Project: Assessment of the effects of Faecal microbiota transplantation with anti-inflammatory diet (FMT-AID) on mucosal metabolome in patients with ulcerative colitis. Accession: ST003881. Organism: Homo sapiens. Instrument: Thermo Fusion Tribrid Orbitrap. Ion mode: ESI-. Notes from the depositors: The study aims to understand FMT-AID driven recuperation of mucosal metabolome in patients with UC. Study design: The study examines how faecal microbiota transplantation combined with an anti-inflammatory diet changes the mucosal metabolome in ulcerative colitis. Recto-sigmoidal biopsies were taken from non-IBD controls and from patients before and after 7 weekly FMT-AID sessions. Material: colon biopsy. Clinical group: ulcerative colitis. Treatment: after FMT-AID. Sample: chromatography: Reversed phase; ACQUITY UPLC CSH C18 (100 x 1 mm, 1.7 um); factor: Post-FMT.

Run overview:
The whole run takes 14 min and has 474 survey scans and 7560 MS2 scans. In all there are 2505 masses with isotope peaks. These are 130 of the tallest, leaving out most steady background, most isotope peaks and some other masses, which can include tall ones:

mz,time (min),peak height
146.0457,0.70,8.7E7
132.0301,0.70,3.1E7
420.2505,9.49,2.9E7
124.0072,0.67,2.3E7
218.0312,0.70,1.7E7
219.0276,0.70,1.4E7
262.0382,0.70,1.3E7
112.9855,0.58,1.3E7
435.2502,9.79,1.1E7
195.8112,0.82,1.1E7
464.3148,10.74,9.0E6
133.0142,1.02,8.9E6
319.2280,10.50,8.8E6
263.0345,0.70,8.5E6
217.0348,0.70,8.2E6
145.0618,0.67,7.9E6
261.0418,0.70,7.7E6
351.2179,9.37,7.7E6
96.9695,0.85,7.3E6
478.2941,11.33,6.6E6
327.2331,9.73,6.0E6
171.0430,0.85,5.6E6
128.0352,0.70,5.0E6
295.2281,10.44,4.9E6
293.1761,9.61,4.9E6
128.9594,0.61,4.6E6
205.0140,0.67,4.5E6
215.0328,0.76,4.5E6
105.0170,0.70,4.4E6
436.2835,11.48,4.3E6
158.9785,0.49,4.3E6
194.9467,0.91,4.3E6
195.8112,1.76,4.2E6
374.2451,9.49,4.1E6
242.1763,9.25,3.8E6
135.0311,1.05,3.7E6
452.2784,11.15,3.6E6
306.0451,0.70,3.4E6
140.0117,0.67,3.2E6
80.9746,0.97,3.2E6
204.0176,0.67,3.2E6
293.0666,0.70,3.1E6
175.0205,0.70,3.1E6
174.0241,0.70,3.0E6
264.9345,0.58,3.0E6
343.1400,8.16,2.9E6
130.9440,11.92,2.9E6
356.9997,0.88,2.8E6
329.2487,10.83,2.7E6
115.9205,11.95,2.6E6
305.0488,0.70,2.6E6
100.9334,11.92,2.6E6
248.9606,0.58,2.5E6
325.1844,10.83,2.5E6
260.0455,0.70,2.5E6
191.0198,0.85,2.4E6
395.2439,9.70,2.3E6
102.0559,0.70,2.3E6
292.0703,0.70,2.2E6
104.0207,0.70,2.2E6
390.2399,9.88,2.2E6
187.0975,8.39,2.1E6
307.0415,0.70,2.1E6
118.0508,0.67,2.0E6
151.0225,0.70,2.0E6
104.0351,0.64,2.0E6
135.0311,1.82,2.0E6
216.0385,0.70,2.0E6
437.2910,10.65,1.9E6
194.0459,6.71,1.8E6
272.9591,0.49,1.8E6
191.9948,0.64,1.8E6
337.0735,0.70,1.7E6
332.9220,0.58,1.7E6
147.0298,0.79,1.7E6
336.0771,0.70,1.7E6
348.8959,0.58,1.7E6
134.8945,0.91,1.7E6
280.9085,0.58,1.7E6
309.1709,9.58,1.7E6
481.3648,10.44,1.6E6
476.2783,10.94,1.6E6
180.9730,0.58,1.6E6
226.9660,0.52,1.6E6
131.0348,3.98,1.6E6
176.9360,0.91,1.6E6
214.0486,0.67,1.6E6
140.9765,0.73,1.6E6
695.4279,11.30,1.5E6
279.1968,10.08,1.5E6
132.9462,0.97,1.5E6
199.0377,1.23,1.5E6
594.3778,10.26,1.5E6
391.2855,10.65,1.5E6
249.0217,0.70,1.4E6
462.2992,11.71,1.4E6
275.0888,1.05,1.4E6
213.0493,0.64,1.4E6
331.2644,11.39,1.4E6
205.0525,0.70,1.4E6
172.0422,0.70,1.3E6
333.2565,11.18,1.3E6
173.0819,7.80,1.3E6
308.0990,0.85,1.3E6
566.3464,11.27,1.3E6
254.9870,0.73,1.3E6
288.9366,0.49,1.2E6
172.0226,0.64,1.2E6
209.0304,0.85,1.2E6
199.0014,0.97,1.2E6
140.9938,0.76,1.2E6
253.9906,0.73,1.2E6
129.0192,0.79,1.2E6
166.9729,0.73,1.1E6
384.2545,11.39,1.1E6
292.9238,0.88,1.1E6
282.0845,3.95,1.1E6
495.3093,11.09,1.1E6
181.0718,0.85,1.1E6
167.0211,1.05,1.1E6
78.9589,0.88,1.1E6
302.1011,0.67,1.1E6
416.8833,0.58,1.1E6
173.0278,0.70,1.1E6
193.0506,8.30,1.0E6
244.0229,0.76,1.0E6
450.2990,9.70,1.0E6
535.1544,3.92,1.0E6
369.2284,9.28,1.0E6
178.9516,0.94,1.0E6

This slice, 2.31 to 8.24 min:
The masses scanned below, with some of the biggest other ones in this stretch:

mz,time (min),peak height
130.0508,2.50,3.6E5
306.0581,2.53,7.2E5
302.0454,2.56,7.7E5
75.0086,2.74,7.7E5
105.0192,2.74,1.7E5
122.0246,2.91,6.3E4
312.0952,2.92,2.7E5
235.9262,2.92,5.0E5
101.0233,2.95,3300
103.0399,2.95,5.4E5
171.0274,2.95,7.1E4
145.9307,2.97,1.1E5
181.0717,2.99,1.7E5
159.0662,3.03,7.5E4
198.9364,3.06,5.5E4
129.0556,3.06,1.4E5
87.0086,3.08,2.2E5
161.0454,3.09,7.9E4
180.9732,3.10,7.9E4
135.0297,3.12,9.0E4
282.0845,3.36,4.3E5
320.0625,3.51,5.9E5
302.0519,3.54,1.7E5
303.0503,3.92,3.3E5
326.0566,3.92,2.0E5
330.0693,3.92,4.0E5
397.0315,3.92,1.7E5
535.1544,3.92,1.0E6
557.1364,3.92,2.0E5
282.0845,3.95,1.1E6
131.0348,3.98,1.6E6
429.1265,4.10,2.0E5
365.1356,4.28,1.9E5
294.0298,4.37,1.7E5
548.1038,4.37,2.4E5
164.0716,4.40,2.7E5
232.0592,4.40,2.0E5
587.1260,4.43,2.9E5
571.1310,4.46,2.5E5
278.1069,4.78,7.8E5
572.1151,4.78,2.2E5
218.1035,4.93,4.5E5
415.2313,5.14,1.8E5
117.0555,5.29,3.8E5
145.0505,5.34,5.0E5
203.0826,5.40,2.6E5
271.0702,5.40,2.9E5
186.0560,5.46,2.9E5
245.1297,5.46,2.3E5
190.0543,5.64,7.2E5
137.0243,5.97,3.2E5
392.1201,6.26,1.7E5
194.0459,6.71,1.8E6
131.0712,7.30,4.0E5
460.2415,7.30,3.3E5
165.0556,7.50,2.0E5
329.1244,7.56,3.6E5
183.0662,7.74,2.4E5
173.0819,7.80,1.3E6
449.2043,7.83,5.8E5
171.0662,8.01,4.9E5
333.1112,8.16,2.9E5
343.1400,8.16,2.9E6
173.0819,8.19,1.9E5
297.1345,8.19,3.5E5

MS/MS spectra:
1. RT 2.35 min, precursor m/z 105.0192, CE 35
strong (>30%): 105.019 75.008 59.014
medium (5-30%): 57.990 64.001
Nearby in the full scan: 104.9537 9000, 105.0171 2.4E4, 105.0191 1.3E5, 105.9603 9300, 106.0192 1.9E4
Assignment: The ion is C3H5O4-.
Peaks: 59.014 C2H3O2-; 75.008 C2H3O3-; 105.019 precursor

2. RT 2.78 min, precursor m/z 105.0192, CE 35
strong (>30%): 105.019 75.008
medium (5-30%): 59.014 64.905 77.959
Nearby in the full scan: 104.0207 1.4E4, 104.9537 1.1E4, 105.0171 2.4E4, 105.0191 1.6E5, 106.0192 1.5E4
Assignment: The ion is C3H5O4-.
Peaks: 59.014 C2H3O2-; 75.008 C2H3O3-; 105.019 precursor

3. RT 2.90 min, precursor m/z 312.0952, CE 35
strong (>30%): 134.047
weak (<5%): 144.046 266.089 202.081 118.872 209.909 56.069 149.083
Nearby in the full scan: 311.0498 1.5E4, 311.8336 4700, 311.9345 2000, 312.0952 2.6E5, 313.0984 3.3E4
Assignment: The ion is C11H14N5O6-.
Peaks: 134.047 C5H4N5-

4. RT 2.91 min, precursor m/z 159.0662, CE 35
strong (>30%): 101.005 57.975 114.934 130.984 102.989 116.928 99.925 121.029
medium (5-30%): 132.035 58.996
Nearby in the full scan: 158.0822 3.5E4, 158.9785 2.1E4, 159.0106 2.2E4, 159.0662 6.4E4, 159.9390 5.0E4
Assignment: Best ion formula, uncertain: C7H11O4-. This scan alone may not settle the call. Much of the strong signal is not assigned to this ion. The spectrum may be mixed.

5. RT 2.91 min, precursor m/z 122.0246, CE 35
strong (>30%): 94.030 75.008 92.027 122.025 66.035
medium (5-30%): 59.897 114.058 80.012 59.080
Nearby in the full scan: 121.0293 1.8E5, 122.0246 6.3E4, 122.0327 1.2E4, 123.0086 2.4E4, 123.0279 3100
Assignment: Best ion formula, uncertain: C6H4NO2-. This scan alone may not settle the call.

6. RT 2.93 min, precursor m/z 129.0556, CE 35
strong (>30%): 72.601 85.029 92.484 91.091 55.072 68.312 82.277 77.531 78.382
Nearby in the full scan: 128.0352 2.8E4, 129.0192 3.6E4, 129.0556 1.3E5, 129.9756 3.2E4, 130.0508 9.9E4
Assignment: Best ion formula, uncertain: C6H9O3-. Much of the strong signal is not assigned to this ion.

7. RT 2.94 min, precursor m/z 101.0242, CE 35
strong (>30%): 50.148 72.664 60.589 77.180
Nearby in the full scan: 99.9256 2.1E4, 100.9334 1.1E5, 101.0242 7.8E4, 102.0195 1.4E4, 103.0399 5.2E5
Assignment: Best ion formula, uncertain: C4H5O3-. Possibly formed in the source. Much of the strong signal is not assigned to this ion. The spectrum may be mixed.

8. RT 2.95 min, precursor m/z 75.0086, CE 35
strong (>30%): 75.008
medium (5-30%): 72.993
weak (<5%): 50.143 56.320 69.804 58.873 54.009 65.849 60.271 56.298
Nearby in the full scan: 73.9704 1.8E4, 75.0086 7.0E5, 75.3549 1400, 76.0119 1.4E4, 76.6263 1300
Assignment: The ion is C2H3O3-. This scan alone may not settle the call.

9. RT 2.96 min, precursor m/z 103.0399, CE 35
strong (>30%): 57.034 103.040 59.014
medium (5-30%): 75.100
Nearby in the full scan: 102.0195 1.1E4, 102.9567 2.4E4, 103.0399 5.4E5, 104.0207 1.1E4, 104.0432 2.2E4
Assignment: The ion is C4H7O3-.
Peaks: 57.034 C3H5O-; 59.014 C2H3O2-; 103.040 precursor

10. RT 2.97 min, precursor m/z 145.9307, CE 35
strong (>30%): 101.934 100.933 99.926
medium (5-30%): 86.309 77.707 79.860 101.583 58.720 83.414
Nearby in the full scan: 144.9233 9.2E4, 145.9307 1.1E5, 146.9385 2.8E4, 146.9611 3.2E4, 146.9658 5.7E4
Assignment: Reads as inorganic or metal-containing ion.

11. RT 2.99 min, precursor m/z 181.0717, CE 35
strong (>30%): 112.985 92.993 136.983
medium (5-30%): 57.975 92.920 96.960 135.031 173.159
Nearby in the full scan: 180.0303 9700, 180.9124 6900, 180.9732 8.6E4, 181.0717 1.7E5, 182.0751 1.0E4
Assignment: Best ion formula, uncertain: C6H13O6-. Much of the strong signal is not assigned to this ion.

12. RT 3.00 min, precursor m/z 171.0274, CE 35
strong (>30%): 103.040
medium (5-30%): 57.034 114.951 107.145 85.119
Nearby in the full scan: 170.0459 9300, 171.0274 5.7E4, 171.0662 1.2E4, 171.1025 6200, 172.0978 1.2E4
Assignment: The ion is C5H8NaO5-. Another ion of the same compound would help confirm this.
Peaks: 57.034 C3H5O-; 103.040 C4H7O3-

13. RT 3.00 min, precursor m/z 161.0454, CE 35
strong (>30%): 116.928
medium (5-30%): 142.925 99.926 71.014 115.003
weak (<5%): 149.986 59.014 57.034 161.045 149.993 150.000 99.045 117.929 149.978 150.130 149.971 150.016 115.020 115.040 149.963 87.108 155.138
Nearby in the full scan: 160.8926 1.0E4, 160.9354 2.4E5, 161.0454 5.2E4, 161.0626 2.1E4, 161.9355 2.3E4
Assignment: Reads as inorganic or metal-containing ion. The spectrum may be mixed.

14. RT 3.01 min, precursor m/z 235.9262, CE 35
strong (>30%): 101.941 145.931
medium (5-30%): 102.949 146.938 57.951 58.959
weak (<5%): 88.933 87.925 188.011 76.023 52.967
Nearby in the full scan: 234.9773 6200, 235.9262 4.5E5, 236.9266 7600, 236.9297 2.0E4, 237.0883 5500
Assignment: Reads as inorganic or metal-containing ion.

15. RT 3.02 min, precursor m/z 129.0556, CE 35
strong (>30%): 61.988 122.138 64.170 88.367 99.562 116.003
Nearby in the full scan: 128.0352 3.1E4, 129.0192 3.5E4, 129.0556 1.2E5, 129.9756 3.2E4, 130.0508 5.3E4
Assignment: Best ion formula, uncertain: C6H9O3-. This scan alone may not settle the call. Much of the strong signal is not assigned to this ion.

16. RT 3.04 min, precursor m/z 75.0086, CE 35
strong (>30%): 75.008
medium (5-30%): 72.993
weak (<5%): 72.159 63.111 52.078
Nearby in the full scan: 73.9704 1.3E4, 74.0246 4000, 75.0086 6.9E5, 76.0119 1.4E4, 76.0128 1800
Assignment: The ion is C2H3O3-. This scan alone may not settle the call.

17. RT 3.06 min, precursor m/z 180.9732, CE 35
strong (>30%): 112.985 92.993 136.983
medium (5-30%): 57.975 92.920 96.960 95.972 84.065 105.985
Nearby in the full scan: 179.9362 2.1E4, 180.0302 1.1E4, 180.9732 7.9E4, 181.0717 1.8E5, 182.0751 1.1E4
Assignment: Best ion formula, uncertain: C3HF3NaO4-. Another ion of the same compound would help confirm this. The spectrum may be mixed.
Peaks: 112.985 C2F3O2-; 136.983 C2HF3NaO2-

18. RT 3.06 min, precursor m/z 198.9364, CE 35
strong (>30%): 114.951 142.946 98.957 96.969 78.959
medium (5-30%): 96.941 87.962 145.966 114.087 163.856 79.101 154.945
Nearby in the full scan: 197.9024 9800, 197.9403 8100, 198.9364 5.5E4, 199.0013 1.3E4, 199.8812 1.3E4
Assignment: Reads as inorganic or metal-containing ion.

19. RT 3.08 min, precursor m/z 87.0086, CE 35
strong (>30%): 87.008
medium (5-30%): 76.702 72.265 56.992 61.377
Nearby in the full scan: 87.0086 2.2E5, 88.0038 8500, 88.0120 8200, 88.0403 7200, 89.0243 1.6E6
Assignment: Best ion formula, uncertain: C3H3O3-. Another ion of the same compound would help confirm this. Much of the strong signal is not assigned to this ion.

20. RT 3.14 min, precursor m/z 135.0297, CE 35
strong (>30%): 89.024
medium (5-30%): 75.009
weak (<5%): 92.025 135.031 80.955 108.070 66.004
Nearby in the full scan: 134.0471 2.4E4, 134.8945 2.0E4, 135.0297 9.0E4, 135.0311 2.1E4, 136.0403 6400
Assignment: The ion is C4H7O5-. Possibly formed in the source.
Peaks: 75.009 C2H3O3-; 89.024 C3H5O3-; 135.031 precursor

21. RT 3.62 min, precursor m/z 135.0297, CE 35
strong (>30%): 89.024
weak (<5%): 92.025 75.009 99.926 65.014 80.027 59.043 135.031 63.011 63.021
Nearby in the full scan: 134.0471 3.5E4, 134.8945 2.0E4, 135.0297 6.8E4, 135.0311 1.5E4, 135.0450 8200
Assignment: The ion is C4H7O5-. Possibly formed in the source.
Peaks: 89.024 C3H5O3-; 135.031 precursor

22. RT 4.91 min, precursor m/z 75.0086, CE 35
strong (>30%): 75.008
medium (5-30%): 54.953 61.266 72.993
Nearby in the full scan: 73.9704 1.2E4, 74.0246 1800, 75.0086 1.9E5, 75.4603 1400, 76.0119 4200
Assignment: The ion is C2H3O3-. This scan alone may not settle the call.

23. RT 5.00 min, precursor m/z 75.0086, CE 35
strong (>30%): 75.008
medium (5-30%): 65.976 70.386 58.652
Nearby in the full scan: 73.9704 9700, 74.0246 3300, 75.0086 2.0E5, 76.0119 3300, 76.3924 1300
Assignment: The ion is C2H3O3-. This scan alone may not settle the call.

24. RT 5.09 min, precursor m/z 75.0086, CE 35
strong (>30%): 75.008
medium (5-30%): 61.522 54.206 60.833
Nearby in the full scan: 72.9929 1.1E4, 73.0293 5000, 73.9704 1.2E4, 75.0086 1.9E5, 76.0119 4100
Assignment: Best ion formula, uncertain: C2H3O3-. This scan alone may not settle the call.

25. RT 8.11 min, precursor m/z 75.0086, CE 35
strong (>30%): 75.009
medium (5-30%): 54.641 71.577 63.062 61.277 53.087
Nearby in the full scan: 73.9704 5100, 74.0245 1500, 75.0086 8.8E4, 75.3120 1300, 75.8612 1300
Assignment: The ion is C2H3O3-. Possibly formed in the source.

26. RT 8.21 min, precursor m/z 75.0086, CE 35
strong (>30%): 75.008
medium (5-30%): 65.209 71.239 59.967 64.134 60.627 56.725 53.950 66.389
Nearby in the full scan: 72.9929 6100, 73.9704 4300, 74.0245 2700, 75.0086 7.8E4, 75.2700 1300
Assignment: The ion is C2H3O3-. Possibly formed in the source.

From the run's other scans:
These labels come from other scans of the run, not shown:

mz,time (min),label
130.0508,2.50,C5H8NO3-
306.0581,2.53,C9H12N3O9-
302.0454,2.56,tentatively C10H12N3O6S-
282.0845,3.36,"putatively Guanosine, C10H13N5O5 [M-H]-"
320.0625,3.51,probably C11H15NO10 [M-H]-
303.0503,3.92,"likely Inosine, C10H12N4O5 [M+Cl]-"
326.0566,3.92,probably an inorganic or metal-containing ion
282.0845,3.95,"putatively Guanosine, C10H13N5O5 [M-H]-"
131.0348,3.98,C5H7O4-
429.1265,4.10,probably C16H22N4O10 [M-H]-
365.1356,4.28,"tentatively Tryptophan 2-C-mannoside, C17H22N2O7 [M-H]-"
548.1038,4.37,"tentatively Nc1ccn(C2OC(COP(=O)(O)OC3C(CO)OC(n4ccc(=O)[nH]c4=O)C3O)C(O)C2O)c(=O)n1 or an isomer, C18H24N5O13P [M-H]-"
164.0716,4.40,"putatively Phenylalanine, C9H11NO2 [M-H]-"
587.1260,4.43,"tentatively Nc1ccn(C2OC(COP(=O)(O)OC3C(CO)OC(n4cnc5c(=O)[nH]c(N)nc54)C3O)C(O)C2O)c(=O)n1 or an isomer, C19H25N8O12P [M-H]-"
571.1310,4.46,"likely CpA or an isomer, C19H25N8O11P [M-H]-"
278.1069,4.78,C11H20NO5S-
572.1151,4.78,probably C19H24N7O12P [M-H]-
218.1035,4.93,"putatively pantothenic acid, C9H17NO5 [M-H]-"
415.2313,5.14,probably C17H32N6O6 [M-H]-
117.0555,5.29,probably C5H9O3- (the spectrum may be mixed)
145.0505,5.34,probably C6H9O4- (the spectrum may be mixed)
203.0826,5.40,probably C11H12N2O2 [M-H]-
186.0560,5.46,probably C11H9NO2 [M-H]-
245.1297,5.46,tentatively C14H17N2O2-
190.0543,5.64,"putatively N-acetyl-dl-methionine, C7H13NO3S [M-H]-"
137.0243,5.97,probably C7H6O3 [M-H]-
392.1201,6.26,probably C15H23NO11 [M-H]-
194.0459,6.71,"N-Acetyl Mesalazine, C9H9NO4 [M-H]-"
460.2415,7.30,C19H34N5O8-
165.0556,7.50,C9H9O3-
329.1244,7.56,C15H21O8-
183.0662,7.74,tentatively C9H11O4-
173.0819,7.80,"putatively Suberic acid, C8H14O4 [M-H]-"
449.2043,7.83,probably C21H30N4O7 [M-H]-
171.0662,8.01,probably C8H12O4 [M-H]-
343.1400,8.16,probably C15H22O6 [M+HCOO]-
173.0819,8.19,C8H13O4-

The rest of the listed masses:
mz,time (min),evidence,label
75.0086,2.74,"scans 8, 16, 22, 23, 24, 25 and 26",probably C2H3O3-
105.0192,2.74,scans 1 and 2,C3H5O4-
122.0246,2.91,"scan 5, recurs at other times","tentatively C6H4NO2- (perhaps background, or a peak's tail)"
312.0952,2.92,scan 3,C11H14N5O6-
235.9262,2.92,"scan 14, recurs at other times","probably an inorganic or metal-containing ion (perhaps background, or a peak's tail)"
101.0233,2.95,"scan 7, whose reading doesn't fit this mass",not assigned
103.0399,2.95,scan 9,C4H7O3-
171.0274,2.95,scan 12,probably C5H8NaO5-
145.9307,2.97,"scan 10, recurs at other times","probably an inorganic or metal-containing ion (perhaps background, or a peak's tail)"
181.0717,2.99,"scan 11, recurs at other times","tentatively C6H13O6- (the spectrum may be mixed) (perhaps background, or a peak's tail)"
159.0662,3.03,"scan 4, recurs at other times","tentatively C7H11O4- (the spectrum may be mixed) (perhaps background, or a peak's tail)"
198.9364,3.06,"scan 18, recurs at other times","probably an inorganic or metal-containing ion (perhaps background, or a peak's tail)"
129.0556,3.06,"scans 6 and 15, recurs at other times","tentatively C6H9O3- (the spectrum may be mixed) (perhaps background, or a peak's tail)"
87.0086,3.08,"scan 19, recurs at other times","tentatively C3H3O3- (the spectrum may be mixed) (perhaps background, or a peak's tail)"
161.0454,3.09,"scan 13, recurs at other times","probably an inorganic or metal-containing ion (perhaps background, or a peak's tail)"
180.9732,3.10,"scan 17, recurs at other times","tentatively C3HF3NaO4- (the spectrum may be mixed) (perhaps background, or a peak's tail)"
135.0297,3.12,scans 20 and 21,C4H7O5-
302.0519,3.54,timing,probably [M-H-H2O]- of the molecule that gives 320.0625 (C11H15NO10)
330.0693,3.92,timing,probably [M+NO3]- of the molecule that gives 303.0503 (likely Inosine)
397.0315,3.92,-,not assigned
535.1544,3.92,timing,probably [2M-H]- of the molecule that gives 303.0503 (likely Inosine)
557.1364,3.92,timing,probably [2M+Na-2H]- of the molecule that gives 303.0503 (likely Inosine)
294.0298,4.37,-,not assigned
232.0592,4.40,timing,probably [M-H+HCOONa]- of the molecule that gives 164.0716 (putatively Phenylalanine)
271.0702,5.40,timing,probably [M-H+HCOONa]- of the molecule that gives 203.0826 (C11H12N2O2)
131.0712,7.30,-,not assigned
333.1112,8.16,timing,probably [M+Cl]- of the molecule that gives 343.1400 (C15H22O6)
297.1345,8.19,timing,probably [M-H]- of the molecule that gives 343.1400 (C15H22O6)

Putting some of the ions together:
- At 3.51 min, 2 masses probably come from one molecule, C11H15NO10: 320.0625 [M-H]- and 302.0519 [M-H-H2O]-.
- At 3.92 min, 4 masses probably come from one molecule, likely Inosine (C10H12N4O5): 303.0503 [M+Cl]-, 330.0693 [M+NO3]-, 535.1544 [2M-H]- and 557.1364 [2M+Na-2H]-.
- At 4.40 min, 2 masses probably come from one molecule, putatively Phenylalanine (C9H11NO2): 164.0716 [M-H]- and 232.0592 [M-H+HCOONa]-.
- At 5.40 min, 2 masses probably come from one molecule, C11H12N2O2: 203.0826 [M-H]- and 271.0702 [M-H+HCOONa]-.
- At 8.16 min, 3 masses probably come from one molecule, C15H22O6: 343.1400 [M+HCOO]-, 297.1345 [M-H]- and 333.1112 [M+Cl]-.